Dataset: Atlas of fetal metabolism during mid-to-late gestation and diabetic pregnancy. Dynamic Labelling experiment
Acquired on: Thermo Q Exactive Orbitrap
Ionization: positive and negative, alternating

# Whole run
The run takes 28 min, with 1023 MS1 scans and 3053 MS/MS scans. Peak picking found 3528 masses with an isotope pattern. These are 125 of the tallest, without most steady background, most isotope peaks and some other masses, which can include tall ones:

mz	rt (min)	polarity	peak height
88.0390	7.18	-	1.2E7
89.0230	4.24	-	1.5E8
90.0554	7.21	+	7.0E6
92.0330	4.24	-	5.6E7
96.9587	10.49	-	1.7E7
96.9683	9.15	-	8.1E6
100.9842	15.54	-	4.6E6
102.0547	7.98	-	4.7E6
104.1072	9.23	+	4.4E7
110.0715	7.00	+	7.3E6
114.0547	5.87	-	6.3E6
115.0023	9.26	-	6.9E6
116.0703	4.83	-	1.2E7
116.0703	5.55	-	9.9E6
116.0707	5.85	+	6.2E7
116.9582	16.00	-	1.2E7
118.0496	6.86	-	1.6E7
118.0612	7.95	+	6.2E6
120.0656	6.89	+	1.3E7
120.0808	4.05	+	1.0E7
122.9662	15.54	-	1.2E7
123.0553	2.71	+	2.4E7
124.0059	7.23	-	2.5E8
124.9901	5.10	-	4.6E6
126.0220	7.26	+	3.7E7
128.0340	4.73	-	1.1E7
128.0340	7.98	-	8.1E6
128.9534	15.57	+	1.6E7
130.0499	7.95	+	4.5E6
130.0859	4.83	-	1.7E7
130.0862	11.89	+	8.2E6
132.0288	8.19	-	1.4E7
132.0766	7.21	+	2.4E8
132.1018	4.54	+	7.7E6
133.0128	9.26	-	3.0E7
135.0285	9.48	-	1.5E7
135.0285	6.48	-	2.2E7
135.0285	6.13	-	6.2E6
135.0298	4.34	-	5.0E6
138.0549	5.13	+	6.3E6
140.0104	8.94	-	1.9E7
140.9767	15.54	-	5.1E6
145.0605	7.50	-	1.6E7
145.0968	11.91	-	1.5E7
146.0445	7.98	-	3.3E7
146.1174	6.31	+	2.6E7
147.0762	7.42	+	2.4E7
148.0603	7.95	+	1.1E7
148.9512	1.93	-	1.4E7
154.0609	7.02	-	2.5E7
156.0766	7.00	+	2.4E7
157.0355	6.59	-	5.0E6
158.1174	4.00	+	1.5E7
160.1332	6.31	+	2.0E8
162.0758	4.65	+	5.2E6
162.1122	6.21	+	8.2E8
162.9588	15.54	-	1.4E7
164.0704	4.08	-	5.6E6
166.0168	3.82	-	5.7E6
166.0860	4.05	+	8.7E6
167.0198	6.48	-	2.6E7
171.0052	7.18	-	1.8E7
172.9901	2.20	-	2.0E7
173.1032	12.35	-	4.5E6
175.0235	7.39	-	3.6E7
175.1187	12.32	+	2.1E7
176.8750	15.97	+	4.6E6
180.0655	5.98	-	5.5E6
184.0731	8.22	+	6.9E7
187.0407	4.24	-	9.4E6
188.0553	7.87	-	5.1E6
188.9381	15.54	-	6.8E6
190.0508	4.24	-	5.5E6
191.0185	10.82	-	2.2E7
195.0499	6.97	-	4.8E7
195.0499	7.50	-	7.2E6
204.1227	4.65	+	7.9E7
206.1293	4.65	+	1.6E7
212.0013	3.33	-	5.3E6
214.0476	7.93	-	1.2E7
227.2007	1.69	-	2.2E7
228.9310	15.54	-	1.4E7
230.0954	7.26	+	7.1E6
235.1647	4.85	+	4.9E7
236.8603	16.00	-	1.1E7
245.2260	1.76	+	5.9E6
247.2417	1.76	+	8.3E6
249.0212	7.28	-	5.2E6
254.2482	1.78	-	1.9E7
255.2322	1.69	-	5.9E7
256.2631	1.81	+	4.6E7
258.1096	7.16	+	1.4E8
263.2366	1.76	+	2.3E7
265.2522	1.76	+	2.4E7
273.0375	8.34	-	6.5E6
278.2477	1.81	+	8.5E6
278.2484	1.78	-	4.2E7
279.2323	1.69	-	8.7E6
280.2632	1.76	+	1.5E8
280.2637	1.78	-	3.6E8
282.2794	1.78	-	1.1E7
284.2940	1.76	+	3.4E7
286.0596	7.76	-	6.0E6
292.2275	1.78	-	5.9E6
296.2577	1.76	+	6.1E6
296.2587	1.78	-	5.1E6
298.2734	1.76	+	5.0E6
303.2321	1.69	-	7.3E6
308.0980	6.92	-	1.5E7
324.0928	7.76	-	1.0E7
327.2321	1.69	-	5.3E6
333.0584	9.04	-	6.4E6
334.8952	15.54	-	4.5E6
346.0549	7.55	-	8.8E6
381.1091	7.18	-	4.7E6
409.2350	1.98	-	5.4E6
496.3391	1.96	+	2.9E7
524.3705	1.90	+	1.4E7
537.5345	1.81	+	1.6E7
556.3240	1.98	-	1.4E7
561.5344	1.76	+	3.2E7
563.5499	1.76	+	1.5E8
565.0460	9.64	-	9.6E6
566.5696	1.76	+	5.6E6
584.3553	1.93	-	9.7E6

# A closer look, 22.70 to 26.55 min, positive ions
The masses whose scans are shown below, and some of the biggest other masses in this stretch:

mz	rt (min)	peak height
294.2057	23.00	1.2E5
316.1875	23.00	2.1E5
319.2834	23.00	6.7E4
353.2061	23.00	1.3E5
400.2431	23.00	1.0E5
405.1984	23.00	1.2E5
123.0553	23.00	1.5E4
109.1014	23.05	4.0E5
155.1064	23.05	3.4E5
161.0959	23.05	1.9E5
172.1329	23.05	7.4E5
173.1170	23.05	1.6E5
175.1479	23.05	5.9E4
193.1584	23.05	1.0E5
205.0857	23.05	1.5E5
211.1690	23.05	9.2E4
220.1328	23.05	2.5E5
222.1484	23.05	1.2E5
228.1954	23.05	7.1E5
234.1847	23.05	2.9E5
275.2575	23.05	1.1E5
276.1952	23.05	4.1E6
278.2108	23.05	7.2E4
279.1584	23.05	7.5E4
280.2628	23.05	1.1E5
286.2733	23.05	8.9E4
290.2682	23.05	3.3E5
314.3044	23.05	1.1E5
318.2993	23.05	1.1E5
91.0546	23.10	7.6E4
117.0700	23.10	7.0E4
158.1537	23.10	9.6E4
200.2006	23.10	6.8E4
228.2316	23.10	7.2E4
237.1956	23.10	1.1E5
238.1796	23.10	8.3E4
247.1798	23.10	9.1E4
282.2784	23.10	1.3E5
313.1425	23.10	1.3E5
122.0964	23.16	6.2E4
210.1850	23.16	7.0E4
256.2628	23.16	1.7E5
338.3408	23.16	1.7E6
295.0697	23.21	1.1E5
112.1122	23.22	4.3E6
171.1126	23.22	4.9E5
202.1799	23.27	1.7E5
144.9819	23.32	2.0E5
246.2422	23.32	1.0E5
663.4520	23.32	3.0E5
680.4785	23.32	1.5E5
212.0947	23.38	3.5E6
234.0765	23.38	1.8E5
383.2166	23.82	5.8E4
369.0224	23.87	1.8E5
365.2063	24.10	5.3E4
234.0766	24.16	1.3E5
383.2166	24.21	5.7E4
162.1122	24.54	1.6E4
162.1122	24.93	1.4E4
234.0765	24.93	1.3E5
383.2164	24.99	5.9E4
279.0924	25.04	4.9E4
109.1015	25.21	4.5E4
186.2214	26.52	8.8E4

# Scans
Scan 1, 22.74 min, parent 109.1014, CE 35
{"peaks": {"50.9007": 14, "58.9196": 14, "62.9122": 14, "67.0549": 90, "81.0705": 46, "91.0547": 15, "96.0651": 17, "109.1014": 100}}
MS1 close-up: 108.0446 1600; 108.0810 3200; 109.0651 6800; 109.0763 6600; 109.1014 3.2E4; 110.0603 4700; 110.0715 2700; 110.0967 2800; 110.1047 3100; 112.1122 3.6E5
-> Neutral losses: C2H4 to 81.0705, C3H6 to 67.0549. Composition C8H13+; not identified further. A better scan would help confirm this.

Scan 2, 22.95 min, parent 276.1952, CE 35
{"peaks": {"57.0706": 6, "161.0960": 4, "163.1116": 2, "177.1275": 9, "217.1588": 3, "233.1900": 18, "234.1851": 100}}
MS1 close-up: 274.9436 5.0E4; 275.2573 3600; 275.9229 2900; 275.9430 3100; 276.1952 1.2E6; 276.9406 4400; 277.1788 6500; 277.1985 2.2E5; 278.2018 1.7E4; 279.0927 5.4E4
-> Composition C17H26NO2+; not identified further.

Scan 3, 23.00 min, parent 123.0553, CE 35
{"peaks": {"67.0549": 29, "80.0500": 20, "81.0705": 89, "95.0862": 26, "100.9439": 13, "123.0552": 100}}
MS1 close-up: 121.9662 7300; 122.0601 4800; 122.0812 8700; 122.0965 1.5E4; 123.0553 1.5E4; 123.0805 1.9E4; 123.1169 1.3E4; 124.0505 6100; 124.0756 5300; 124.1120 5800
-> Composition C6H7N2O+; not identified further. The spectrum may be mixed.

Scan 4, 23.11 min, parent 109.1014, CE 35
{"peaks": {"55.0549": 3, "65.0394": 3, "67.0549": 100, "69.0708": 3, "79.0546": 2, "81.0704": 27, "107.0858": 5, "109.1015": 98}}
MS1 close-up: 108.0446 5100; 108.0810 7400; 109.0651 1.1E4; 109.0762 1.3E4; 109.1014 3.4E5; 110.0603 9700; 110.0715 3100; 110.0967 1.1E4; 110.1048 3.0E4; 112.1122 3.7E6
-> Composition C8H13+; not identified further.

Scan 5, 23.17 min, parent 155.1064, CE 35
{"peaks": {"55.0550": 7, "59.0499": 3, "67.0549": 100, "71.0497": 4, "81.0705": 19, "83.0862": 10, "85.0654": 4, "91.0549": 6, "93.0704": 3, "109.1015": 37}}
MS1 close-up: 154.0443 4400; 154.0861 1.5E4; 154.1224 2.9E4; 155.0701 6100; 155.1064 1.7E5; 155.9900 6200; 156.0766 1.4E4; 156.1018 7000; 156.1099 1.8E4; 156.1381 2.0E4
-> Ion C9H15O2+, likely [M+H]+ of C9H14O2; structure open.

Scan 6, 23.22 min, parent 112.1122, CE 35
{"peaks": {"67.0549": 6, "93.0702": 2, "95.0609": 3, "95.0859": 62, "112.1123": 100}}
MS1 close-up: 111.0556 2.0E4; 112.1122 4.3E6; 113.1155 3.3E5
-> Composition C7H14N+; not identified further.

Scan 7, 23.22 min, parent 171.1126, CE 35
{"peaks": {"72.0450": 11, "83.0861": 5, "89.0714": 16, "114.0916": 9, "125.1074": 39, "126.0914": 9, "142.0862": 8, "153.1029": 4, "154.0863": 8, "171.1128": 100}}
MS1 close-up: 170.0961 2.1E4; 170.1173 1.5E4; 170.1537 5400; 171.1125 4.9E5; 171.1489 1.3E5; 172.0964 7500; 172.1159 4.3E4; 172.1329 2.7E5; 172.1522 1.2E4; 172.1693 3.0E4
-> Composition C8H15N2O2+; not identified further.

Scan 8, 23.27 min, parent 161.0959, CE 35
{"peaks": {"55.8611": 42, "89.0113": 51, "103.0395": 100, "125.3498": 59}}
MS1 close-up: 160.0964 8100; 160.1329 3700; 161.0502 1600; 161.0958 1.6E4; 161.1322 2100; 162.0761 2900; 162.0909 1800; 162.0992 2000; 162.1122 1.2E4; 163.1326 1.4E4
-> Ion formula probably C11H13O+. A better scan would help confirm this. Some main peaks are unassigned, so the spectrum may be mixed.

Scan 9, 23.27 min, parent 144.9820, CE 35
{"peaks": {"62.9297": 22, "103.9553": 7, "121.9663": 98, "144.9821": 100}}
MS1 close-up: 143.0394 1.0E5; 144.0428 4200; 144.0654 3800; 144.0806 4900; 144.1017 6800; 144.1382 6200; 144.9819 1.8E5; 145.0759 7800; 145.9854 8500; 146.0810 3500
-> Reads as inorganic or metal-containing ion.

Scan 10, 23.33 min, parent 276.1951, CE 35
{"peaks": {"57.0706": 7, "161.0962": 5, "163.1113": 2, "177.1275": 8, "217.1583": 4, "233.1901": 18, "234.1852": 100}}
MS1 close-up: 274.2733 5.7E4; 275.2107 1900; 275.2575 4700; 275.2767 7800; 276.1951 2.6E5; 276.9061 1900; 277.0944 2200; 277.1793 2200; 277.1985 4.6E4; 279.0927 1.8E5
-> Composition C17H26NO2+; not identified further.

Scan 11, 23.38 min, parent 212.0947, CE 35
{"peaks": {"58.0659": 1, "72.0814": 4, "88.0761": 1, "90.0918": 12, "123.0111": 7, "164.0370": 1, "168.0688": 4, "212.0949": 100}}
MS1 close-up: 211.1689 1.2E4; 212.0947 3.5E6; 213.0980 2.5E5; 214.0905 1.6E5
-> Composition C7H18NO4S+; not identified further.

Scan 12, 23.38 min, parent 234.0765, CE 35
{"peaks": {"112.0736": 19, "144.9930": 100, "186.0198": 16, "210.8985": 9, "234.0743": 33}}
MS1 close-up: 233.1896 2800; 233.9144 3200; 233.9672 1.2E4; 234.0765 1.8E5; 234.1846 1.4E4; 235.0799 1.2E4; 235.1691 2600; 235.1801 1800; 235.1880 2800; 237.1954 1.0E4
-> Tentatively C[N+](C)(CCO)CCCS(=O)(=O)[O-] (C7H17NO4S, [M+Na]+).
Possible structures for C7H17NO4S [M+Na]+ (probability): C[N+](C)(CCO)CCCS(=O)(=O)[O-]: 53%; not listed: 47%

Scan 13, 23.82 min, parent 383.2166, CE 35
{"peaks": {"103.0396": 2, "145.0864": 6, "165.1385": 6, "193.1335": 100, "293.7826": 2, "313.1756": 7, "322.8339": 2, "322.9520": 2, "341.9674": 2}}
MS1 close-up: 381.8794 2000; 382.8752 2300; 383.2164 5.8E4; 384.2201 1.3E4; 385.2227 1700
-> Fragments with one fitting formula: 165.1385 C10H17N2+, 145.0864 C7H13O3+. Candidate ion formulas, none certain: C19H31N2O6+, score 0.75. The first would be C19H30N2O6 as [M+H]+. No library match.

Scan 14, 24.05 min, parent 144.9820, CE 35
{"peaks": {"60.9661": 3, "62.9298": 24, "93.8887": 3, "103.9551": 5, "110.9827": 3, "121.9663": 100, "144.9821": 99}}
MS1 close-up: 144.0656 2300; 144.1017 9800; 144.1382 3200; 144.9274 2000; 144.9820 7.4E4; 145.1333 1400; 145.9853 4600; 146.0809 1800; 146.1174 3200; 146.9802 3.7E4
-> Reads as inorganic or metal-containing ion.

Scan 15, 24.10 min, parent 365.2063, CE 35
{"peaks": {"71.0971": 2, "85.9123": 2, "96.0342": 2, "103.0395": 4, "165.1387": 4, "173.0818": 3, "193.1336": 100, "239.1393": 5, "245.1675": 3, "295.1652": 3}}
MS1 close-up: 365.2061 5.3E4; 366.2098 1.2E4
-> Candidate ion formulas, none certain: C19H29N2O5+, score 0.78. The first would be C19H28N2O5 as [M+H]+. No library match.

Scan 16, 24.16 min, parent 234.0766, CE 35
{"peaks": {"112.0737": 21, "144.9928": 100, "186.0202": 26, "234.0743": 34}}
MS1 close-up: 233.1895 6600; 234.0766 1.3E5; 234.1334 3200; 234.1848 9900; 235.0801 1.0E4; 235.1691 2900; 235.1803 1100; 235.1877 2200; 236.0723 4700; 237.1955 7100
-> Tentatively C[N+](C)(CCO)CCCS(=O)(=O)[O-] (C7H17NO4S, [M+Na]+).
Possible structures for C7H17NO4S [M+Na]+ (probability): C[N+](C)(CCO)CCCS(=O)(=O)[O-]: 53%; not listed: 47%

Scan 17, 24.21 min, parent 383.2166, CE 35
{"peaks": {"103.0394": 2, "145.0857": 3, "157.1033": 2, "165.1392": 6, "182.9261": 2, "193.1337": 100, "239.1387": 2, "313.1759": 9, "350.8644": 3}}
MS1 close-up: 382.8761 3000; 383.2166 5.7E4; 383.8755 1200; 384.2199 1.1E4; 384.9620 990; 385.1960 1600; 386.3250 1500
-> Fragments with one fitting formula: 165.1392 C10H17N2+. Candidate ion formulas, none certain: C19H31N2O6+, score 0.81. The first would be C19H30N2O6 as [M+H]+. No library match.

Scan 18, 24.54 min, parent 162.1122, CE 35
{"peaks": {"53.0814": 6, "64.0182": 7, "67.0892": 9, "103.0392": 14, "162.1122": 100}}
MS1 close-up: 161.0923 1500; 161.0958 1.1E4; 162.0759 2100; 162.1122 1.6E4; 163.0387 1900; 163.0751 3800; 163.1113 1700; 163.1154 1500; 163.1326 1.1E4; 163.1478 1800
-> Neutral losses: C3H9N to 103.0392. Ion formula probably C7H16NO3+.

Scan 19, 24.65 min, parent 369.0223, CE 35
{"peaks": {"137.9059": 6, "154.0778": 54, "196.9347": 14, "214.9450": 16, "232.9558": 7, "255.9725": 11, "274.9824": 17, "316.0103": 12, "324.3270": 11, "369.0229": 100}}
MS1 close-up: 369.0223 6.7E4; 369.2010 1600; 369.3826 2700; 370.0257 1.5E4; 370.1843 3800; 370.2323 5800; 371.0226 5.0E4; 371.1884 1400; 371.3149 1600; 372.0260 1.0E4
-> Candidate ion formulas, none certain: C16H15Cl2N2O2S+, score 0.32. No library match.

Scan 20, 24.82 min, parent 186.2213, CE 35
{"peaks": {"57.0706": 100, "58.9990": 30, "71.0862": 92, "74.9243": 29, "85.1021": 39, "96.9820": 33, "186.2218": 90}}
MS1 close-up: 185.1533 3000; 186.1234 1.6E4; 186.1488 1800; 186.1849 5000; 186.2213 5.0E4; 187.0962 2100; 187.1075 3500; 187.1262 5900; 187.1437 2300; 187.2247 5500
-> Composition C12H28N+; not identified further. Class: Organonitrogen compounds. A better scan would help confirm this.

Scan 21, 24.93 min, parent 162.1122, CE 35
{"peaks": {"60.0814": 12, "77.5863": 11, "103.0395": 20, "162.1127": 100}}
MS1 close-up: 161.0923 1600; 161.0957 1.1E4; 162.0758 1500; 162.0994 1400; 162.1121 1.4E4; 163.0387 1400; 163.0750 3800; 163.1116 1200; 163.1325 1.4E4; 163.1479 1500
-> Neutral losses: C3H9N to 103.0395. Composition C7H16NO3+; not identified further. A better scan would help confirm this.

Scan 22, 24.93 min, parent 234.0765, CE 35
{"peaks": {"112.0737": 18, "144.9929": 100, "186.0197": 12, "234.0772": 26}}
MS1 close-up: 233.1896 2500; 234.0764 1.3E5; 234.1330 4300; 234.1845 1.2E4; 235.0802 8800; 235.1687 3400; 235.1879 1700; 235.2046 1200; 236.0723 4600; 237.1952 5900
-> Tentatively C[N+](C)(CCO)CCCS(=O)(=O)[O-] (C7H17NO4S, [M+Na]+). Class: Organic sulfonic acids and derivatives.
Possible structures for C7H17NO4S [M+Na]+ (probability): C[N+](C)(CCO)CCCS(=O)(=O)[O-]: 53%; not listed: 47%

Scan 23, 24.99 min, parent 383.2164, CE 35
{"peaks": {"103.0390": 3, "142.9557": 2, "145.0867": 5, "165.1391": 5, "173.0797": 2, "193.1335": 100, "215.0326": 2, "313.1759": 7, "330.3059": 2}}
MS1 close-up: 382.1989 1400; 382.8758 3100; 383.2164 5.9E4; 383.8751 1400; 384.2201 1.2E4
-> Fragments with one fitting formula: 165.1391 C10H17N2+, 145.0867 C7H13O3+. Candidate ion formulas, none certain: C19H31N2O6+, score 0.71. The first would be C19H30N2O6 as [M+H]+. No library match.

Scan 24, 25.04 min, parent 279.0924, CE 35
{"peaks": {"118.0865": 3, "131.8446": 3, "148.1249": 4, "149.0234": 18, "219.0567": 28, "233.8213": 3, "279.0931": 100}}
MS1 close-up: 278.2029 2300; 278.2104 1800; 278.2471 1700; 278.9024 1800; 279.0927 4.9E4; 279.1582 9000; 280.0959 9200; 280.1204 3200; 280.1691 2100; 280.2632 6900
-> Composition C18H16OP+; not identified further. A better scan would help confirm this.

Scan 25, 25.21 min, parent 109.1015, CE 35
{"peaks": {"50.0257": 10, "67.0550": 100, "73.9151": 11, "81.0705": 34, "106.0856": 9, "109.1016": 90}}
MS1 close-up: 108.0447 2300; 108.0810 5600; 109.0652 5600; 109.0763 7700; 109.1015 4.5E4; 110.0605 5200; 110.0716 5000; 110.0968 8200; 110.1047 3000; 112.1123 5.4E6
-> Neutral losses: C2H4 to 81.0705, C3H6 to 67.0550. Ion formula probably C8H13+.

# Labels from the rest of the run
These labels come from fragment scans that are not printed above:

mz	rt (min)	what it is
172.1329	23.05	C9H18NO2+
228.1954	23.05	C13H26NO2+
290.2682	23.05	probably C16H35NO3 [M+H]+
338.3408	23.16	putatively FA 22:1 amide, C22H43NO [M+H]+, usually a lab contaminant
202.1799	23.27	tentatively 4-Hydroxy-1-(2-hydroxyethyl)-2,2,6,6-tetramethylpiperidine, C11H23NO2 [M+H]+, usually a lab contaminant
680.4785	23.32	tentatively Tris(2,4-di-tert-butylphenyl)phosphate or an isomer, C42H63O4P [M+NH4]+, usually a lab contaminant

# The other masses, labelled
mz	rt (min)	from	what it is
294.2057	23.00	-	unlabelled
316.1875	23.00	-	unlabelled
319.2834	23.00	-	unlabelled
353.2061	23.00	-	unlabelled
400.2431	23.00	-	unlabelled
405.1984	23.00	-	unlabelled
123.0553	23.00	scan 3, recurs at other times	probably C6H7N2O+ (the spectrum may be mixed) (perhaps background, or a peak's tail)
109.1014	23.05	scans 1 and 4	probably C8H13+
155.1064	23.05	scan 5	probably C9H14O2 [M+H]+
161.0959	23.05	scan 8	tentatively C11H13O+ (the spectrum may be mixed)
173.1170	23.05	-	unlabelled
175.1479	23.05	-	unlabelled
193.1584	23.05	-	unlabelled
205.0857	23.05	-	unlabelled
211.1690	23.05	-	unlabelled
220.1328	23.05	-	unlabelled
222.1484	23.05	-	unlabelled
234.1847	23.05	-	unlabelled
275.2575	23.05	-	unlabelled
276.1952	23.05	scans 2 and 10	C17H26NO2+
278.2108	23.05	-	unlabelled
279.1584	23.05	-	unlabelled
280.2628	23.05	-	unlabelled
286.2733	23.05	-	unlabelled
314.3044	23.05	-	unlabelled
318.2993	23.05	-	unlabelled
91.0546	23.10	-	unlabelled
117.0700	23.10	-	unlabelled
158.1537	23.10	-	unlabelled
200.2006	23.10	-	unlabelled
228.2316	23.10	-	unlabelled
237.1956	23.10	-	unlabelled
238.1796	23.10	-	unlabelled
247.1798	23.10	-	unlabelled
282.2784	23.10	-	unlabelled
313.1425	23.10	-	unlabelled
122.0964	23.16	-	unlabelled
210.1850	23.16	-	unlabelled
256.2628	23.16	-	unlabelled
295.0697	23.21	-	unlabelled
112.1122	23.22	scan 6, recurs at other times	C7H14N+ (perhaps background, or a peak's tail)
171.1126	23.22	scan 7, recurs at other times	C8H15N2O2+ (perhaps background, or a peak's tail)
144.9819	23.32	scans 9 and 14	probably an inorganic or metal-containing ion
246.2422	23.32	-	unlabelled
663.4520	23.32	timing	probably [M+H]+ of the molecule that gives 680.4785 (tentatively Tris(2,4-di-tert-butylphenyl)phosphate or an isomer), usually a lab contaminant
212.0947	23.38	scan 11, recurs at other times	C7H18NO4S+ (perhaps background, or a peak's tail)
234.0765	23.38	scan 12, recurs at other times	tentatively C[N+](C)(CCO)CCCS(=O)(=O)[O-], C7H17NO4S [M+Na]+, usually a lab contaminant (perhaps background, or a peak's tail)
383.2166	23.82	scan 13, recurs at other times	unlabelled (perhaps background, or a peak's tail)
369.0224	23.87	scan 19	unlabelled
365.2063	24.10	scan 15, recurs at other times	unlabelled (perhaps background, or a peak's tail)
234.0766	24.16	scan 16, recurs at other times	tentatively C[N+](C)(CCO)CCCS(=O)(=O)[O-], C7H17NO4S [M+Na]+, usually a lab contaminant (perhaps background, or a peak's tail)
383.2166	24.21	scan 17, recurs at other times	unlabelled (perhaps background, or a peak's tail)
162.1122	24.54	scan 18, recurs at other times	tentatively C7H16NO3+ (perhaps background, or a peak's tail)
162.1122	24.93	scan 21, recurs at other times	probably C7H16NO3+ (perhaps background, or a peak's tail)
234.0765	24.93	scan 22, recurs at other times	tentatively C[N+](C)(CCO)CCCS(=O)(=O)[O-], C7H17NO4S [M+Na]+, usually a lab contaminant (perhaps background, or a peak's tail)
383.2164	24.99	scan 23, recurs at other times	unlabelled (perhaps background, or a peak's tail)
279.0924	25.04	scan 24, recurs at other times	probably C18H16OP+ (perhaps background, or a peak's tail)
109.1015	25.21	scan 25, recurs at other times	tentatively C8H13+ (perhaps background, or a peak's tail)
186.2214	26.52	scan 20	probably C12H28N+

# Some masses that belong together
- At 23.32 min, 2 masses probably come from one molecule, tentatively Tris(2,4-di-tert-butylphenyl)phosphate or an isomer (C42H63O4P), usually a lab contaminant: 680.4785 [M+NH4]+ and 663.4520 [M+H]+.